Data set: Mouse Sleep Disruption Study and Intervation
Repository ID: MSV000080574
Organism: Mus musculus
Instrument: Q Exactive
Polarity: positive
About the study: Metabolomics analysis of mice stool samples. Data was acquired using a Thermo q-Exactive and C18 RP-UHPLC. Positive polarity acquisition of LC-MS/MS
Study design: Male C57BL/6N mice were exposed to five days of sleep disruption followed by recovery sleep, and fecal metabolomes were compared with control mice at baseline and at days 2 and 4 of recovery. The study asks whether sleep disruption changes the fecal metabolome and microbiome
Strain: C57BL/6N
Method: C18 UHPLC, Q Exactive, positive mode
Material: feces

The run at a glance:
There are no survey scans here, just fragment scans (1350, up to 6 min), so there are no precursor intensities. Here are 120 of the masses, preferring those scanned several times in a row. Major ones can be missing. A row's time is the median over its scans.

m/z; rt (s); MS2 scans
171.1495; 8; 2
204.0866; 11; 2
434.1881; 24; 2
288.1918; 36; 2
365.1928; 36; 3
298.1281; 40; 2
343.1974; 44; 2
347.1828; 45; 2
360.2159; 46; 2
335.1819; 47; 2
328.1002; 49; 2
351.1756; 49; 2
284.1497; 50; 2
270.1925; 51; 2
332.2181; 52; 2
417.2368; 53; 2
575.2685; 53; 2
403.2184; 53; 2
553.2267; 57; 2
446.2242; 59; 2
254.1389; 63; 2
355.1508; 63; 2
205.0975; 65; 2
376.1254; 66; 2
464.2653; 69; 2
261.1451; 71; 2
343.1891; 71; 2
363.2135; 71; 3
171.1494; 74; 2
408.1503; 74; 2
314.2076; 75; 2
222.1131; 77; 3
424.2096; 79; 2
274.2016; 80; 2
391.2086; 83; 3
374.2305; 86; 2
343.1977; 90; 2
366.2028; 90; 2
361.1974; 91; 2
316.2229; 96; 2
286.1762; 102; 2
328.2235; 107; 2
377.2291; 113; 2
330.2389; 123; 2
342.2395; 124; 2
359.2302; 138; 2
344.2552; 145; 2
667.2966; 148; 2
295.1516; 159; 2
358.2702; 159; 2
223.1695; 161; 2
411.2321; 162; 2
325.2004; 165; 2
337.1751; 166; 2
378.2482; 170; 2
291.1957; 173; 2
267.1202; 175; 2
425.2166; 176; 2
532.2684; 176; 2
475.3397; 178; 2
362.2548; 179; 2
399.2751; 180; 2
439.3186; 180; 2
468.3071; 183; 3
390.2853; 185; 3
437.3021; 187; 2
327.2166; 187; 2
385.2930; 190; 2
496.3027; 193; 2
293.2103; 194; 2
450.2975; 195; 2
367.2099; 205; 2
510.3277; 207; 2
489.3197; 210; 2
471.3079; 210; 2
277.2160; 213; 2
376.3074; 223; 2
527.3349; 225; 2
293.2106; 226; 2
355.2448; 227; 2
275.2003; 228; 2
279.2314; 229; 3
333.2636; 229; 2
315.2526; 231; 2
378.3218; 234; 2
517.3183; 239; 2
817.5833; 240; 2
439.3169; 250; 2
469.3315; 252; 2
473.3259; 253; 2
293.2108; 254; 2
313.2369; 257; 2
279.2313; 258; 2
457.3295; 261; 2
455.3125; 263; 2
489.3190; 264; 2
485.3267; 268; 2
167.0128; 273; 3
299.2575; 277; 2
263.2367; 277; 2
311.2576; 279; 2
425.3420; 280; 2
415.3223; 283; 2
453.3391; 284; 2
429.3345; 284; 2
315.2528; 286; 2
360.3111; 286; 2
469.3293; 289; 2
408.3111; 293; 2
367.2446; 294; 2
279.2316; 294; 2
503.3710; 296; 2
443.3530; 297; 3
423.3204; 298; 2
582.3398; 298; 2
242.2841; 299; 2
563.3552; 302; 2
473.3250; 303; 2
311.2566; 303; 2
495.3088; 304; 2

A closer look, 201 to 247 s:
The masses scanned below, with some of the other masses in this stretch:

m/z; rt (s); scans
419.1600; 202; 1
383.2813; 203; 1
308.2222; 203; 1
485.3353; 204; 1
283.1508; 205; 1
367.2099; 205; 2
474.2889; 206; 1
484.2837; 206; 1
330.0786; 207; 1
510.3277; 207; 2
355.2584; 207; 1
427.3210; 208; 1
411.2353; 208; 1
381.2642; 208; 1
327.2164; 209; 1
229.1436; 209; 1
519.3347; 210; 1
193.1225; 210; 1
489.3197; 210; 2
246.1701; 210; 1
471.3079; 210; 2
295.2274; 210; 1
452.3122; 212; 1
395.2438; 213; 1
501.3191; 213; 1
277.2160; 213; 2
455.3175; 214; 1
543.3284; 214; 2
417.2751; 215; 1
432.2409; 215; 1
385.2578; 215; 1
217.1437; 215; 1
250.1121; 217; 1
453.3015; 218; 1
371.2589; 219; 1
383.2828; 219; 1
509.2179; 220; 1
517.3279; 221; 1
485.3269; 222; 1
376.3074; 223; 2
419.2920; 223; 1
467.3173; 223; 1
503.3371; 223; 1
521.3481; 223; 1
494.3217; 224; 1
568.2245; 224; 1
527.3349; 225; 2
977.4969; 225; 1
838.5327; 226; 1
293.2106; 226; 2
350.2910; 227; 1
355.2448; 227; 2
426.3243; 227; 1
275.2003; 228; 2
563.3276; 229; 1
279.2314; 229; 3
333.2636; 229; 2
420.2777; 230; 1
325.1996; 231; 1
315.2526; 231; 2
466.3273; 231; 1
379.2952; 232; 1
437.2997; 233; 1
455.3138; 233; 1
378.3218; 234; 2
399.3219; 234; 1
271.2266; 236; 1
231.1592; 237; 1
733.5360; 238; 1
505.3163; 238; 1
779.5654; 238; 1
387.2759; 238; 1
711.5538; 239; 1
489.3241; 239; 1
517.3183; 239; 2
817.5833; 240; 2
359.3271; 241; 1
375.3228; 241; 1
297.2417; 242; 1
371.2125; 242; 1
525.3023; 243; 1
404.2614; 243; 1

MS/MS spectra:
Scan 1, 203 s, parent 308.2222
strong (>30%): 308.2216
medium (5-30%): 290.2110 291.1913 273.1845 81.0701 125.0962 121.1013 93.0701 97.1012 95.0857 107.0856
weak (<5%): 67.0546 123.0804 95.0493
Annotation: Ion C18H30NO3+, likely [M+H]+ of C18H29NO3; structure open.
Peak formulas, by exact mass:
- 308.2216 = precursor
- 290.2110 = C18H28NO2+ (H2O lost)
- 273.1845 = C18H25O2+ (H2O + NH3 lost)
- 125.0962 = C8H13O+
- 123.0804 = C8H11O+
- 121.1013 = C9H13+
- 107.0856 = C8H11+
- 97.1012 = C7H13+
- 95.0857 = C7H11+
- 95.0493 = C6H7O+
- 93.0701 = C7H9+
- 81.0701 = C6H9+
- 67.0546 = C5H7+

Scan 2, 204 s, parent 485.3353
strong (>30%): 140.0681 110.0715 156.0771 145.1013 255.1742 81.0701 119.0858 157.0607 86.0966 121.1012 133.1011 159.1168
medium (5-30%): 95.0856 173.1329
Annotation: Fragments with one fitting formula: 173.1329 C13H17+, 159.1168 C12H15+, 157.0607 C6H9N2O3+, 145.1013 C11H13+, 133.1011 C10H13+, 121.1012 C9H13+, 119.0858 C9H11+, 95.0856 C7H11+, 86.0966 C5H12N+, 81.0701 C6H9+. Often a marker: 86.0966 (leucine or isoleucine immonium); isomers are possible. Formula: undetermined. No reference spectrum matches.

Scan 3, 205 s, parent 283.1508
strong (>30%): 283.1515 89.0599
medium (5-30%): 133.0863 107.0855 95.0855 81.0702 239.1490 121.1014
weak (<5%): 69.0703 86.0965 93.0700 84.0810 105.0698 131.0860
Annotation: Fragments with one fitting formula: 131.0860 C10H11+, 121.1014 C9H13+, 107.0855 C8H11+, 105.0698 C8H9+, 95.0855 C7H11+, 93.0700 C7H9+, 89.0599 C4H9O2+, 86.0965 C5H12N+, 84.0810 C5H10N+, 81.0702 C6H9+, 69.0703 C5H9+. Often a marker: 89.0599 (polyethylene glycol unit); isomers are possible. Ranked ion formulas (unconfirmed): C10H23N2O7+ 0.15. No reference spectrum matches.

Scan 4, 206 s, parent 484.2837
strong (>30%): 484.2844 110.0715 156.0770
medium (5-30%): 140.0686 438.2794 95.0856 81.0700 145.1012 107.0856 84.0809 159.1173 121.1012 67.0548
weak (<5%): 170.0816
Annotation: Mass differences fit CH2O2 to 438.2794. Fragments with one fitting formula: 159.1173 C12H15+, 145.1012 C11H13+, 121.1012 C9H13+, 107.0856 C8H11+, 95.0856 C7H11+, 84.0809 C5H10N+, 81.0700 C6H9+, 67.0548 C5H7+. Often a marker: 84.0809 (lysine or pipecolate immonium); isomers are possible. Formula: undetermined. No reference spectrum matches.

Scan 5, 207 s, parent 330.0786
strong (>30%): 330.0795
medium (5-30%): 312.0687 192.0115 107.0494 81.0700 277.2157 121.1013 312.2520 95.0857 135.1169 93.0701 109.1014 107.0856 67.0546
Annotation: Mass differences fit H2O to 312.0687. Ranked ion formulas (unconfirmed): C17H16NO4S+ 0.53; C11H17NNaO9+ 0.41. If C17H16NO4S+: fragment formulas: 312.0687 C17H14NO3S+, 192.0115 C9H6NO2S+, 107.0856 C8H11+, 107.0494 C7H7O+, 95.0857 C7H11+, 93.0701 C7H9+, 81.0700 C6H9+, 67.0546 C5H7+. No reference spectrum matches.

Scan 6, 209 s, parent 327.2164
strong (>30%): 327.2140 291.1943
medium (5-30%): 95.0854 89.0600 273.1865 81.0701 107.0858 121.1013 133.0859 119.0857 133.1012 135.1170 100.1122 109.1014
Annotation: Mass differences fit 2 H2O to 291.1943, 3 H2O to 273.1865. Fragments with one fitting formula: 135.1170 C10H15+, 133.1012 C10H13+, 121.1013 C9H13+, 119.0857 C9H11+, 109.1014 C8H13+, 107.0858 C8H11+, 100.1122 C6H14N+, 95.0854 C7H11+, 89.0600 C4H9O2+, 81.0701 C6H9+. Often a marker: 89.0600 (polyethylene glycol unit); isomers are possible. Formula: undetermined. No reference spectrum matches.

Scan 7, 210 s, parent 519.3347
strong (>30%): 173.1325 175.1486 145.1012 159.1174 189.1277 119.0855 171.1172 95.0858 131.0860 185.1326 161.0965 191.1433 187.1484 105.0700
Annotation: Ion C30H47O7+, likely [M+H]+ of C30H46O7; structure open.
Peak formulas, by exact mass:
- 191.1433 = C13H19O+
- 189.1277 = C13H17O+
- 187.1484 = C14H19+
- 185.1326 = C14H17+
- 175.1486 = C13H19+
- 173.1325 = C13H17+
- 171.1172 = C13H15+
- 161.0965 = C11H13O+
- 159.1174 = C12H15+
- 145.1012 = C11H13+
- 131.0860 = C10H11+
- 119.0855 = C9H11+
- 105.0700 = C8H9+
- 95.0858 = C7H11+

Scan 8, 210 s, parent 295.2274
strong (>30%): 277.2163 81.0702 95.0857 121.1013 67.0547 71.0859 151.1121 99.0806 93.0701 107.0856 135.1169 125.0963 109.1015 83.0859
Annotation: FA 18:3;O, C18H30O3, [M+H]+ (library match).
Peak formulas, by exact mass:
- 277.2163 = C18H29O2+ (H2O lost)
- 151.1121 = C10H15O+
- 135.1169 = C10H15+
- 125.0963 = C8H13O+
- 121.1013 = C9H13+
- 109.1015 = C8H13+
- 107.0856 = C8H11+
- 99.0806 = C6H11O+
- 95.0857 = C7H11+
- 93.0701 = C7H9+
- 83.0859 = C6H11+
- 81.0702 = C6H9+
- 71.0859 = C5H11+
- 67.0547 = C5H7+

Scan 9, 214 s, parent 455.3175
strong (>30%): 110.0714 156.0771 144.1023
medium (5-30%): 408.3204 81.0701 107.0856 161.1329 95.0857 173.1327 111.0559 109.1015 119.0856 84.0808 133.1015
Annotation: Fragments with one fitting formula: 173.1327 C13H17+, 161.1329 C12H17+, 133.1015 C10H13+, 119.0856 C9H11+, 111.0559 C5H7N2O+, 109.1015 C8H13+, 107.0856 C8H11+, 95.0857 C7H11+, 84.0808 C5H10N+, 81.0701 C6H9+. Formula: undetermined. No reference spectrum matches.

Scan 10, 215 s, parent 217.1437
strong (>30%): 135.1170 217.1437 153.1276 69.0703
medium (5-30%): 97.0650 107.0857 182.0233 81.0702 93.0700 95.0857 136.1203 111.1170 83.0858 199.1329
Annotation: [M+H]+ of C11H20O4, probably Undecanedioic acid, O=C(O)CCCCCCCCCC(=O)O.
Structure candidates for C11H20O4 [M+H]+, most likely first:
- Undecanedioic acid, O=C(O)CCCCCCCCCC(=O)O: 85%
- something else: 15%
Peak formulas, by exact mass:
- 217.1437 = precursor
- 199.1329 = C11H19O3+ (H2O lost)
- 153.1276 = C10H17O+ (CH2O2 + H2O lost)
- 135.1170 = C10H15+
- 111.1170 = C8H15+
- 107.0857 = C8H11+
- 97.0650 = C6H9O+
- 95.0857 = C7H11+
- 93.0700 = C7H9+
- 83.0858 = C6H11+
- 81.0702 = C6H9+
- 69.0703 = C5H9+

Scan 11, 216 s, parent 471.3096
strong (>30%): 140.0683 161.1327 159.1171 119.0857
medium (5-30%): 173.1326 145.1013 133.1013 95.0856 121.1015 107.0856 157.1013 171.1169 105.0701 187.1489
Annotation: Composition C29H43O5+; not identified further.
Peak formulas, by exact mass:
- 187.1489 = C14H19+
- 173.1326 = C13H17+
- 171.1169 = C13H15+
- 161.1327 = C12H17+
- 159.1171 = C12H15+
- 157.1013 = C12H13+
- 145.1013 = C11H13+
- 133.1013 = C10H13+
- 121.1015 = C9H13+
- 119.0857 = C9H11+
- 107.0856 = C8H11+
- 105.0701 = C8H9+
- 95.0856 = C7H11+

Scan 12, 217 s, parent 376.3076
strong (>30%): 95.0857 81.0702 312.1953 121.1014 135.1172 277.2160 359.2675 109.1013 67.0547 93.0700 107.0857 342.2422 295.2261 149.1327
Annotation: Best ion formula, uncertain: C20H42NO5+. This ion alone may not settle the call.
Peak formulas, by exact mass:
- 295.2261 = C18H31O3+
- 277.2160 = C18H29O2+
- 149.1327 = C11H17+
- 135.1172 = C10H15+
- 121.1014 = C9H13+
- 109.1013 = C8H13+
- 107.0857 = C8H11+
- 95.0857 = C7H11+
- 93.0700 = C7H9+
- 81.0702 = C6H9+
- 67.0547 = C5H7+

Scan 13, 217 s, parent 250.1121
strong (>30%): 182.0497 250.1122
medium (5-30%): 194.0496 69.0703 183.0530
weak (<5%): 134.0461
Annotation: Composition C11H16N5S+; not identified further.
Peak formulas, by exact mass:
- 250.1122 = precursor
- 194.0496 = C7H8N5S+ (C4H8 lost)
- 182.0497 = C6H8N5S+ (C5H8 lost)
- 69.0703 = C5H9+

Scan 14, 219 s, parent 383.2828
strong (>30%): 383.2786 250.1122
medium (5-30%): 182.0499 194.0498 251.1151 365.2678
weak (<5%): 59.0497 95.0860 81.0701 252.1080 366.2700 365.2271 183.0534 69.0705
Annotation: Fragments with one fitting formula: 95.0860 C7H11+, 81.0701 C6H9+, 59.0497 C3H7O+. Formula: undetermined. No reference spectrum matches.

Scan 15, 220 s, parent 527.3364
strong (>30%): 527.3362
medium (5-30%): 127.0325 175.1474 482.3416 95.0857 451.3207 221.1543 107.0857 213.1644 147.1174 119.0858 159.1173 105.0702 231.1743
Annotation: Best ion formula, uncertain: C27H47N2O8+. A better scan would help confirm this.
Peak formulas, by exact mass:
- 527.3362 = precursor
- 231.1743 = C16H23O+
- 221.1543 = C14H21O2+
- 213.1644 = C16H21+
- 175.1474 = C13H19+
- 159.1173 = C12H15+
- 147.1174 = C11H15+
- 119.0858 = C9H11+
- 107.0857 = C8H11+
- 105.0702 = C8H9+
- 95.0857 = C7H11+

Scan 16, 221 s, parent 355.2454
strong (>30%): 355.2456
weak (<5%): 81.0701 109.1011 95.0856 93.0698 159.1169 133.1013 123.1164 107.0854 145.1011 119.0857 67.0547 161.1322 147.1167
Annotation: Fragments with one fitting formula: 161.1322 C12H17+, 159.1169 C12H15+, 147.1167 C11H15+, 145.1011 C11H13+, 133.1013 C10H13+, 123.1164 C9H15+, 119.0857 C9H11+, 109.1011 C8H13+, 107.0854 C8H11+, 95.0856 C7H11+, 93.0698 C7H9+, 81.0701 C6H9+, 67.0547 C5H7+. Formula: undetermined. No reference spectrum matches.

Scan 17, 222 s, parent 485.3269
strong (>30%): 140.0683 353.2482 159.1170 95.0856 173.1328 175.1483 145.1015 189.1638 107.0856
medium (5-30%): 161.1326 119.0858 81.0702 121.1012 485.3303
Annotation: Composition C30H45O5+; not identified further. A better scan would help confirm this.
Peak formulas, by exact mass:
- 485.3303 = precursor
- 353.2482 = C24H33O2+
- 189.1638 = C14H21+
- 175.1483 = C13H19+
- 173.1328 = C13H17+
- 161.1326 = C12H17+
- 159.1170 = C12H15+
- 145.1015 = C11H13+
- 121.1012 = C9H13+
- 119.0858 = C9H11+
- 107.0856 = C8H11+
- 95.0856 = C7H11+
- 81.0702 = C6H9+

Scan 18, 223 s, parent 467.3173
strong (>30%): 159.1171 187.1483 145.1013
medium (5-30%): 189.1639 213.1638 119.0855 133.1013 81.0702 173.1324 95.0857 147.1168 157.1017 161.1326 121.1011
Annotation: Best ion formula, uncertain: C30H43O4+.
Peak formulas, by exact mass:
- 213.1638 = C16H21+
- 189.1639 = C14H21+
- 187.1483 = C14H19+
- 173.1324 = C13H17+
- 161.1326 = C12H17+
- 159.1171 = C12H15+
- 157.1017 = C12H13+
- 147.1168 = C11H15+
- 145.1013 = C11H13+
- 133.1013 = C10H13+
- 121.1011 = C9H13+
- 119.0855 = C9H11+
- 95.0857 = C7H11+
- 81.0702 = C6H9+

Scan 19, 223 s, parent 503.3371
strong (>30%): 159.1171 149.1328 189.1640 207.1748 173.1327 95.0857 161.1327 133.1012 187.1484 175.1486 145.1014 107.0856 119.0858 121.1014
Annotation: Composition C30H47O6+; not identified further.
Peak formulas, by exact mass:
- 207.1748 = C14H23O+
- 189.1640 = C14H21+
- 187.1484 = C14H19+
- 175.1486 = C13H19+
- 173.1327 = C13H17+
- 161.1327 = C12H17+
- 159.1171 = C12H15+
- 149.1328 = C11H17+
- 145.1014 = C11H13+
- 133.1012 = C10H13+
- 121.1014 = C9H13+
- 119.0858 = C9H11+
- 107.0856 = C8H11+
- 95.0857 = C7H11+

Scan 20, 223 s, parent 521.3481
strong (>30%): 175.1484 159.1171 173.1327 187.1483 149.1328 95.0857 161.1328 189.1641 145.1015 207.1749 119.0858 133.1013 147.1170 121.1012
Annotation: Ion C30H49O7+, likely [M+H]+ of C30H48O7; structure open.
Peak formulas, by exact mass:
- 207.1749 = C14H23O+
- 189.1641 = C14H21+
- 187.1483 = C14H19+
- 175.1484 = C13H19+
- 173.1327 = C13H17+
- 161.1328 = C12H17+
- 159.1171 = C12H15+
- 149.1328 = C11H17+
- 147.1170 = C11H15+
- 145.1015 = C11H13+
- 133.1013 = C10H13+
- 121.1012 = C9H13+
- 119.0858 = C9H11+
- 95.0857 = C7H11+

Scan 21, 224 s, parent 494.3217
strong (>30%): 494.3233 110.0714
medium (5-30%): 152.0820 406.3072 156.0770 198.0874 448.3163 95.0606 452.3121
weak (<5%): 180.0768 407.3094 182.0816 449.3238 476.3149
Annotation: Ion C26H44N3O6+, likely [M+H]+ of C26H43N3O6; structure open. Likely class: Carboxylic acids and derivatives.
Structure candidates for C26H43N3O6 [M+H]+, most likely first:
- CC(=O)N(C(=O)CCCCCCCCCCCCCCCCC(=O)O)C(Cc1cnc[nH]1)C(=O)O (in silico): 17%
- something else: 83%
Peak formulas, by exact mass:
- 494.3233 = precursor
- 476.3149 = C26H42N3O5+ (H2O lost)
- 452.3121 = C24H42N3O5+ (C2H2O lost)
- 448.3163 = C25H42N3O4+ (CH2O2 lost)
- 406.3072 = C23H40N3O3+ (C3H4O3 lost)
- 198.0874 = C8H12N3O3+
- 182.0816 = C9H12NO3+
- 180.0768 = C8H10N3O2+
- 156.0770 = C6H10N3O2+
- 152.0820 = C7H10N3O+
- 110.0714 = C5H8N3+
- 95.0606 = C5H7N2+

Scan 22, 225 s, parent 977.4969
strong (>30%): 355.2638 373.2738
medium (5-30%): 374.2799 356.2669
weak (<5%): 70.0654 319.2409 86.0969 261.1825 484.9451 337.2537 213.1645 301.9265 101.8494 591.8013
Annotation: Composition C48H81O16S2+; not identified further.
Structure candidates for C24H40O8S [2M+H]+, most likely first:
- Cholic acid 3-sulfate, CC(CCC(=O)O)C1CCC2C3C(O)CC4CC(OS(=O)(=O)O)CCC4(C)C3CC(O)C12C: 13%
- something else: 87%
Peak formulas, by exact mass:
- 373.2738 = C24H37O3+
- 355.2638 = C24H35O2+

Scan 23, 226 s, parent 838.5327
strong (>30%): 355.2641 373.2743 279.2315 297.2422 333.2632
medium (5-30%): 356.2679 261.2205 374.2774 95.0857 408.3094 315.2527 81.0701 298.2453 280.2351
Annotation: Fragments with one fitting formula: 95.0857 C7H11+, 81.0701 C6H9+. Formula: undetermined. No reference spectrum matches.

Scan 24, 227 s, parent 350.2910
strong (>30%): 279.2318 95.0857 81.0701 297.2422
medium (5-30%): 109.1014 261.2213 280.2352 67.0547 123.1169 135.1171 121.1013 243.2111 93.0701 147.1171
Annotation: Ion C18H40NO5+, likely [M+NH4]+ of C18H36O5; structure open.
Structure candidates for C18H36O5 [M+NH4]+, most likely first:
- Isophloionolic acid, O=C(O)CCCCCCCC(O)C(O)CCCCCCCCO: 19%
- something else: 81%
Peak formulas, by exact mass:
- 297.2422 = C18H33O3+ (2 H2O + NH3 lost)
- 279.2318 = C18H31O2+
- 261.2213 = C18H29O+
- 147.1171 = C11H15+
- 135.1171 = C10H15+
- 123.1169 = C9H15+
- 121.1013 = C9H13+
- 109.1014 = C8H13+
- 95.0857 = C7H11+
- 93.0701 = C7H9+
- 81.0701 = C6H9+
- 67.0547 = C5H7+

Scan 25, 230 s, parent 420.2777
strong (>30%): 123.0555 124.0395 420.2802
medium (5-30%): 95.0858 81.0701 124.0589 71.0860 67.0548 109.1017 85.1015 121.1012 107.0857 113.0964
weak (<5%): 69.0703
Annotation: Fragments with one fitting formula: 121.1012 C9H13+, 109.1017 C8H13+, 107.0857 C8H11+, 95.0858 C7H11+, 85.1015 C6H13+, 81.0701 C6H9+, 71.0860 C5H11+, 67.0548 C5H7+. Formula: undetermined. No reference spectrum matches.

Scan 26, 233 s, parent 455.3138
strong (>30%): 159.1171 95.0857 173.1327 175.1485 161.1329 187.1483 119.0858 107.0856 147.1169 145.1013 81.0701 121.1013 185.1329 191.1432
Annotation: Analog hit: Asiatic Acid | CC1CCC2(C(=O)O)CCC3(C)C(=CCC4C5(C)CC(O)C(O)C(C)(CO)C5CCC43C)C2C1C | [M+H-H2O]+ | delta -16.0313 | -CH4. Ion formula C29H43O4+. The link is tentative.
Peak formulas, by exact mass:
- 191.1432 = C13H19O+
- 187.1483 = C14H19+
- 185.1329 = C14H17+
- 175.1485 = C13H19+
- 173.1327 = C13H17+
- 161.1329 = C12H17+
- 159.1171 = C12H15+
- 147.1169 = C11H15+
- 145.1013 = C11H13+
- 121.1013 = C9H13+
- 119.0858 = C9H11+
- 107.0856 = C8H11+
- 95.0857 = C7H11+
- 81.0701 = C6H9+

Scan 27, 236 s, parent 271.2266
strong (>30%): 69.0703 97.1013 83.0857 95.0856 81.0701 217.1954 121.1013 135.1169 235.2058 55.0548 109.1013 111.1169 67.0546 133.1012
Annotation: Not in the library, but it fragments like 16-hydroxypalmitic acid (O=C(O)CCCCCCCCCCCCCCCO) offset by -2.0157 = -H2. Ion C16H31O3+, neutral C16H30O3. Likely change: two fewer hydrogens (one more ring or double bond). The formula is firmer than the structure.
Peak formulas, by exact mass:
- 235.2058 = C16H27O+ (2 H2O lost)
- 217.1954 = C16H25+ (3 H2O lost)
- 135.1169 = C10H15+
- 133.1012 = C10H13+
- 121.1013 = C9H13+
- 111.1169 = C8H15+
- 109.1013 = C8H13+
- 97.1013 = C7H13+
- 95.0856 = C7H11+
- 83.0857 = C6H11+
- 81.0701 = C6H9+
- 69.0703 = C5H9+
- 67.0546 = C5H7+
- 55.0548 = C4H7+

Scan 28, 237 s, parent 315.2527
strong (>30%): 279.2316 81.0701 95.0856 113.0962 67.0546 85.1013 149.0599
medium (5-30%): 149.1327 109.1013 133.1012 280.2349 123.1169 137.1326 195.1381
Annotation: Comes out with scan 24, and the two masses fit one molecule, C18H36O5, as [M+NH4]+ there and [M+H-H2O]+ here. That would make the ion C18H35O4+.
Peak formulas, by exact mass:
- 279.2316 = C18H31O2+ (2 H2O lost)
- 149.1327 = C11H17+
- 137.1326 = C10H17+
- 133.1012 = C10H13+
- 123.1169 = C9H15+
- 113.0962 = C7H13O+
- 109.1013 = C8H13+
- 95.0856 = C7H11+
- 85.1013 = C6H13+
- 81.0701 = C6H9+
- 67.0546 = C5H7+

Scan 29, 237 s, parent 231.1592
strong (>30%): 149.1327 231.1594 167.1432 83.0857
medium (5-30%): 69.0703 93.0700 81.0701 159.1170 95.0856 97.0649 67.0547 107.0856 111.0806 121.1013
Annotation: Ion C12H23O4+, likely [M+H]+ of C12H22O4; structure open. Likely class: Fatty Acyls.
Structure candidates for C12H22O4 [M+H]+, most likely first:
- Dodecanedioic acid, O=C(O)CCCCCCCCCCC(=O)O: 40%
- something else: 60%
Peak formulas, by exact mass:
- 231.1594 = precursor
- 167.1432 = C11H19O+ (CH2O2 + H2O lost)
- 159.1170 = C12H15+
- 149.1327 = C11H17+
- 121.1013 = C9H13+
- 111.0806 = C7H11O+
- 107.0856 = C8H11+
- 97.0649 = C6H9O+
- 95.0856 = C7H11+
- 93.0700 = C7H9+
- 83.0857 = C6H11+
- 81.0701 = C6H9+
- 69.0703 = C5H9+
- 67.0547 = C5H7+

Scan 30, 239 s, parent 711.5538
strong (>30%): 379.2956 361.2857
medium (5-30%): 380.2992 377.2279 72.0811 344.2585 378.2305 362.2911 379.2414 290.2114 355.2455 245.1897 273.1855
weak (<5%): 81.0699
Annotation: Fragments with one fitting formula: 72.0811 C4H10N+. Ranked ion formulas (unconfirmed): C40H75N2O8+ 0.14. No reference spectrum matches.

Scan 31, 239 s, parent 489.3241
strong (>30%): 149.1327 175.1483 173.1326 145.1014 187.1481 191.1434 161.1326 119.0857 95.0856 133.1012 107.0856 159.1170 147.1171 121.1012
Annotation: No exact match. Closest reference: Bridgesigenin A, CC1(CO)CC2C3=CCC4C5(C)CCC(O)C(C)(C)C5CCC4(C)C3(C)C3CC2(CC1O)C(=O)O3 ([M+H]+ 487.3418), shifted by +1.9793 (+O -CH2). That gives C29H44O6 ([M+H]+). The link is tentative.
Peak formulas, by exact mass:
- 191.1434 = C13H19O+
- 187.1481 = C14H19+
- 175.1483 = C13H19+
- 173.1326 = C13H17+
- 161.1326 = C12H17+
- 159.1170 = C12H15+
- 149.1327 = C11H17+
- 147.1171 = C11H15+
- 145.1014 = C11H13+
- 133.1012 = C10H13+
- 121.1012 = C9H13+
- 119.0857 = C9H11+
- 107.0856 = C8H11+

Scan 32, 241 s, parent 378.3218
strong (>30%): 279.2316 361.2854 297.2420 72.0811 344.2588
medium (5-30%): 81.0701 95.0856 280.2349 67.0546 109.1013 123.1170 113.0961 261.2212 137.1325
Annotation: Best ion formula, uncertain: C20H44NO5+.
Peak formulas, by exact mass:
- 297.2420 = C18H33O3+
- 279.2316 = C18H31O2+
- 261.2212 = C18H29O+
- 137.1325 = C10H17+
- 123.1170 = C9H15+
- 113.0961 = C7H13O+
- 109.1013 = C8H13+
- 95.0856 = C7H11+
- 81.0701 = C6H9+
- 67.0546 = C5H7+

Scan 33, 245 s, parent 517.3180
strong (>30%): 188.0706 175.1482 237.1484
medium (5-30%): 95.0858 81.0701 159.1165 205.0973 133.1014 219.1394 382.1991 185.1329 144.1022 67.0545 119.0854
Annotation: Best ion formula, uncertain: C30H45O7+.
Peak formulas, by exact mass:
- 382.1991 = C20H30O7+•
- 237.1484 = C14H21O3+
- 219.1394 = C14H19O2+
- 185.1329 = C14H17+
- 175.1482 = C13H19+
- 159.1165 = C12H15+
- 133.1014 = C10H13+
- 119.0854 = C9H11+
- 95.0858 = C7H11+
- 81.0701 = C6H9+
- 67.0545 = C5H7+

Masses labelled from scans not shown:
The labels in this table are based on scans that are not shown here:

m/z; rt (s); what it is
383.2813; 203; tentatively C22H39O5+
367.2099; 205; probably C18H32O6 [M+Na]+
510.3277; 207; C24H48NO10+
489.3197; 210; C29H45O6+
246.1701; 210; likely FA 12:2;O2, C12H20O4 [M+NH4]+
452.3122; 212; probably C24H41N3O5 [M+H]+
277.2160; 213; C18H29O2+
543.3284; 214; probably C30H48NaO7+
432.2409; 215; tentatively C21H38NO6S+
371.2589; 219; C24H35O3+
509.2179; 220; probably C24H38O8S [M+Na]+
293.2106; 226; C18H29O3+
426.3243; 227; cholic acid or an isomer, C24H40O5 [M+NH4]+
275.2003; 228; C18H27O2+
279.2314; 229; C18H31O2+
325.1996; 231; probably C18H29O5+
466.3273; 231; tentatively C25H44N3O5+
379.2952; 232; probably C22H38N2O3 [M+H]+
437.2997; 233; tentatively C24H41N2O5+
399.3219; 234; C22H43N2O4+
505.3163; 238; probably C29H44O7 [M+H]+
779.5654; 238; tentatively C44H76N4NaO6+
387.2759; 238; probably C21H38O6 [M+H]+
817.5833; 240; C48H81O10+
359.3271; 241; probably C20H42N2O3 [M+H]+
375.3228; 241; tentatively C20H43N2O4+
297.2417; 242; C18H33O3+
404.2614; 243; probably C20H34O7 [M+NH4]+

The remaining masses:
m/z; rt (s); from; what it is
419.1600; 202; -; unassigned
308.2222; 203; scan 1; probably C18H29NO3 [M+H]+
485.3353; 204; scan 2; unassigned
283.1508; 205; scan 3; unassigned
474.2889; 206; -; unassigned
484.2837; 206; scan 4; unassigned
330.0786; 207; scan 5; unassigned
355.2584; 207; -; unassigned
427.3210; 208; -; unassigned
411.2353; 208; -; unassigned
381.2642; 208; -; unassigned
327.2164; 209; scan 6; unassigned
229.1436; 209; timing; probably [M+H]+ of the molecule that gives 246.1701 (likely FA 12:2;O2)
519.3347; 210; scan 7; probably C30H46O7 [M+H]+
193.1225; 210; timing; probably [M+H-2H2O]+ of the molecule that gives 246.1701 (likely FA 12:2;O2)
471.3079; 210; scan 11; C29H43O5+
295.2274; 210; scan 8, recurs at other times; putatively FA 18:3;O, C18H30O3 [M+H]+ (perhaps background, or a peak's tail)
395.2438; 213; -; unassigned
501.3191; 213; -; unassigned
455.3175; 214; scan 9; unassigned
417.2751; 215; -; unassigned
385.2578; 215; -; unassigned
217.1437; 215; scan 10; likely Undecanedioic acid, C11H20O4 [M+H]+
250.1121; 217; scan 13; C11H16N5S+
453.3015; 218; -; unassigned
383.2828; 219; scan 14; unassigned
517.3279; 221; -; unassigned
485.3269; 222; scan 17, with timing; probably [M+H-2H2O]+ of the molecule that gives 521.3481 (C30H48O7)
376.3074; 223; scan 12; tentatively C20H42NO5+
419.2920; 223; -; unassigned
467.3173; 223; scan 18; tentatively C30H43O4+
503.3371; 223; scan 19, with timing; probably [M+H-H2O]+ of the molecule that gives 521.3481 (C30H48O7)
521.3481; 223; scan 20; probably C30H48O7 [M+H]+
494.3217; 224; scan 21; probably C26H43N3O6 [M+H]+
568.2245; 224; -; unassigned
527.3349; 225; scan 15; tentatively C27H47N2O8+
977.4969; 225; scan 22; C48H81O16S2+
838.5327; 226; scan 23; unassigned
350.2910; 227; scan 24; probably C18H36O5 [M+NH4]+
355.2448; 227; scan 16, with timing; probably [M+Na]+ of the molecule that gives 350.2910 (C18H36O5)
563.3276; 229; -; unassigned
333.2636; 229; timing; probably [M+H]+ of the molecule that gives 350.2910 (C18H36O5)
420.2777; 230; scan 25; unassigned
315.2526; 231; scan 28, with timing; probably [M+H-H2O]+ of the molecule that gives 350.2910 (C18H36O5)
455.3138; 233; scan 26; C29H43O4+
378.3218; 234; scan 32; tentatively C20H44NO5+
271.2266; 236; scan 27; C16H31O3+
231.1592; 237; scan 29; probably C12H22O4 [M+H]+
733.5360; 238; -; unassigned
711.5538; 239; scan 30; unassigned
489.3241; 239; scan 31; probably C29H44O6 [M+H]+
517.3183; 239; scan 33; tentatively C30H45O7+
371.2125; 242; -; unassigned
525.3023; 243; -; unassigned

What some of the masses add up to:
- At 210 s, 3 masses probably come from one molecule, likely FA 12:2;O2 (C12H20O4): 246.1701 [M+NH4]+, 229.1436 [M+H]+ and 193.1225 [M+H-2H2O]+.
- At 223 s, 3 masses probably come from one molecule, C30H48O7: 521.3481 [M+H]+, 503.3371 [M+H-H2O]+ and 485.3269 [M+H-2H2O]+.
- At 227 s, 4 masses probably come from one molecule, C18H36O5: 350.2910 [M+NH4]+, 333.2636 [M+H]+, 355.2448 [M+Na]+ and 315.2526 [M+H-H2O]+.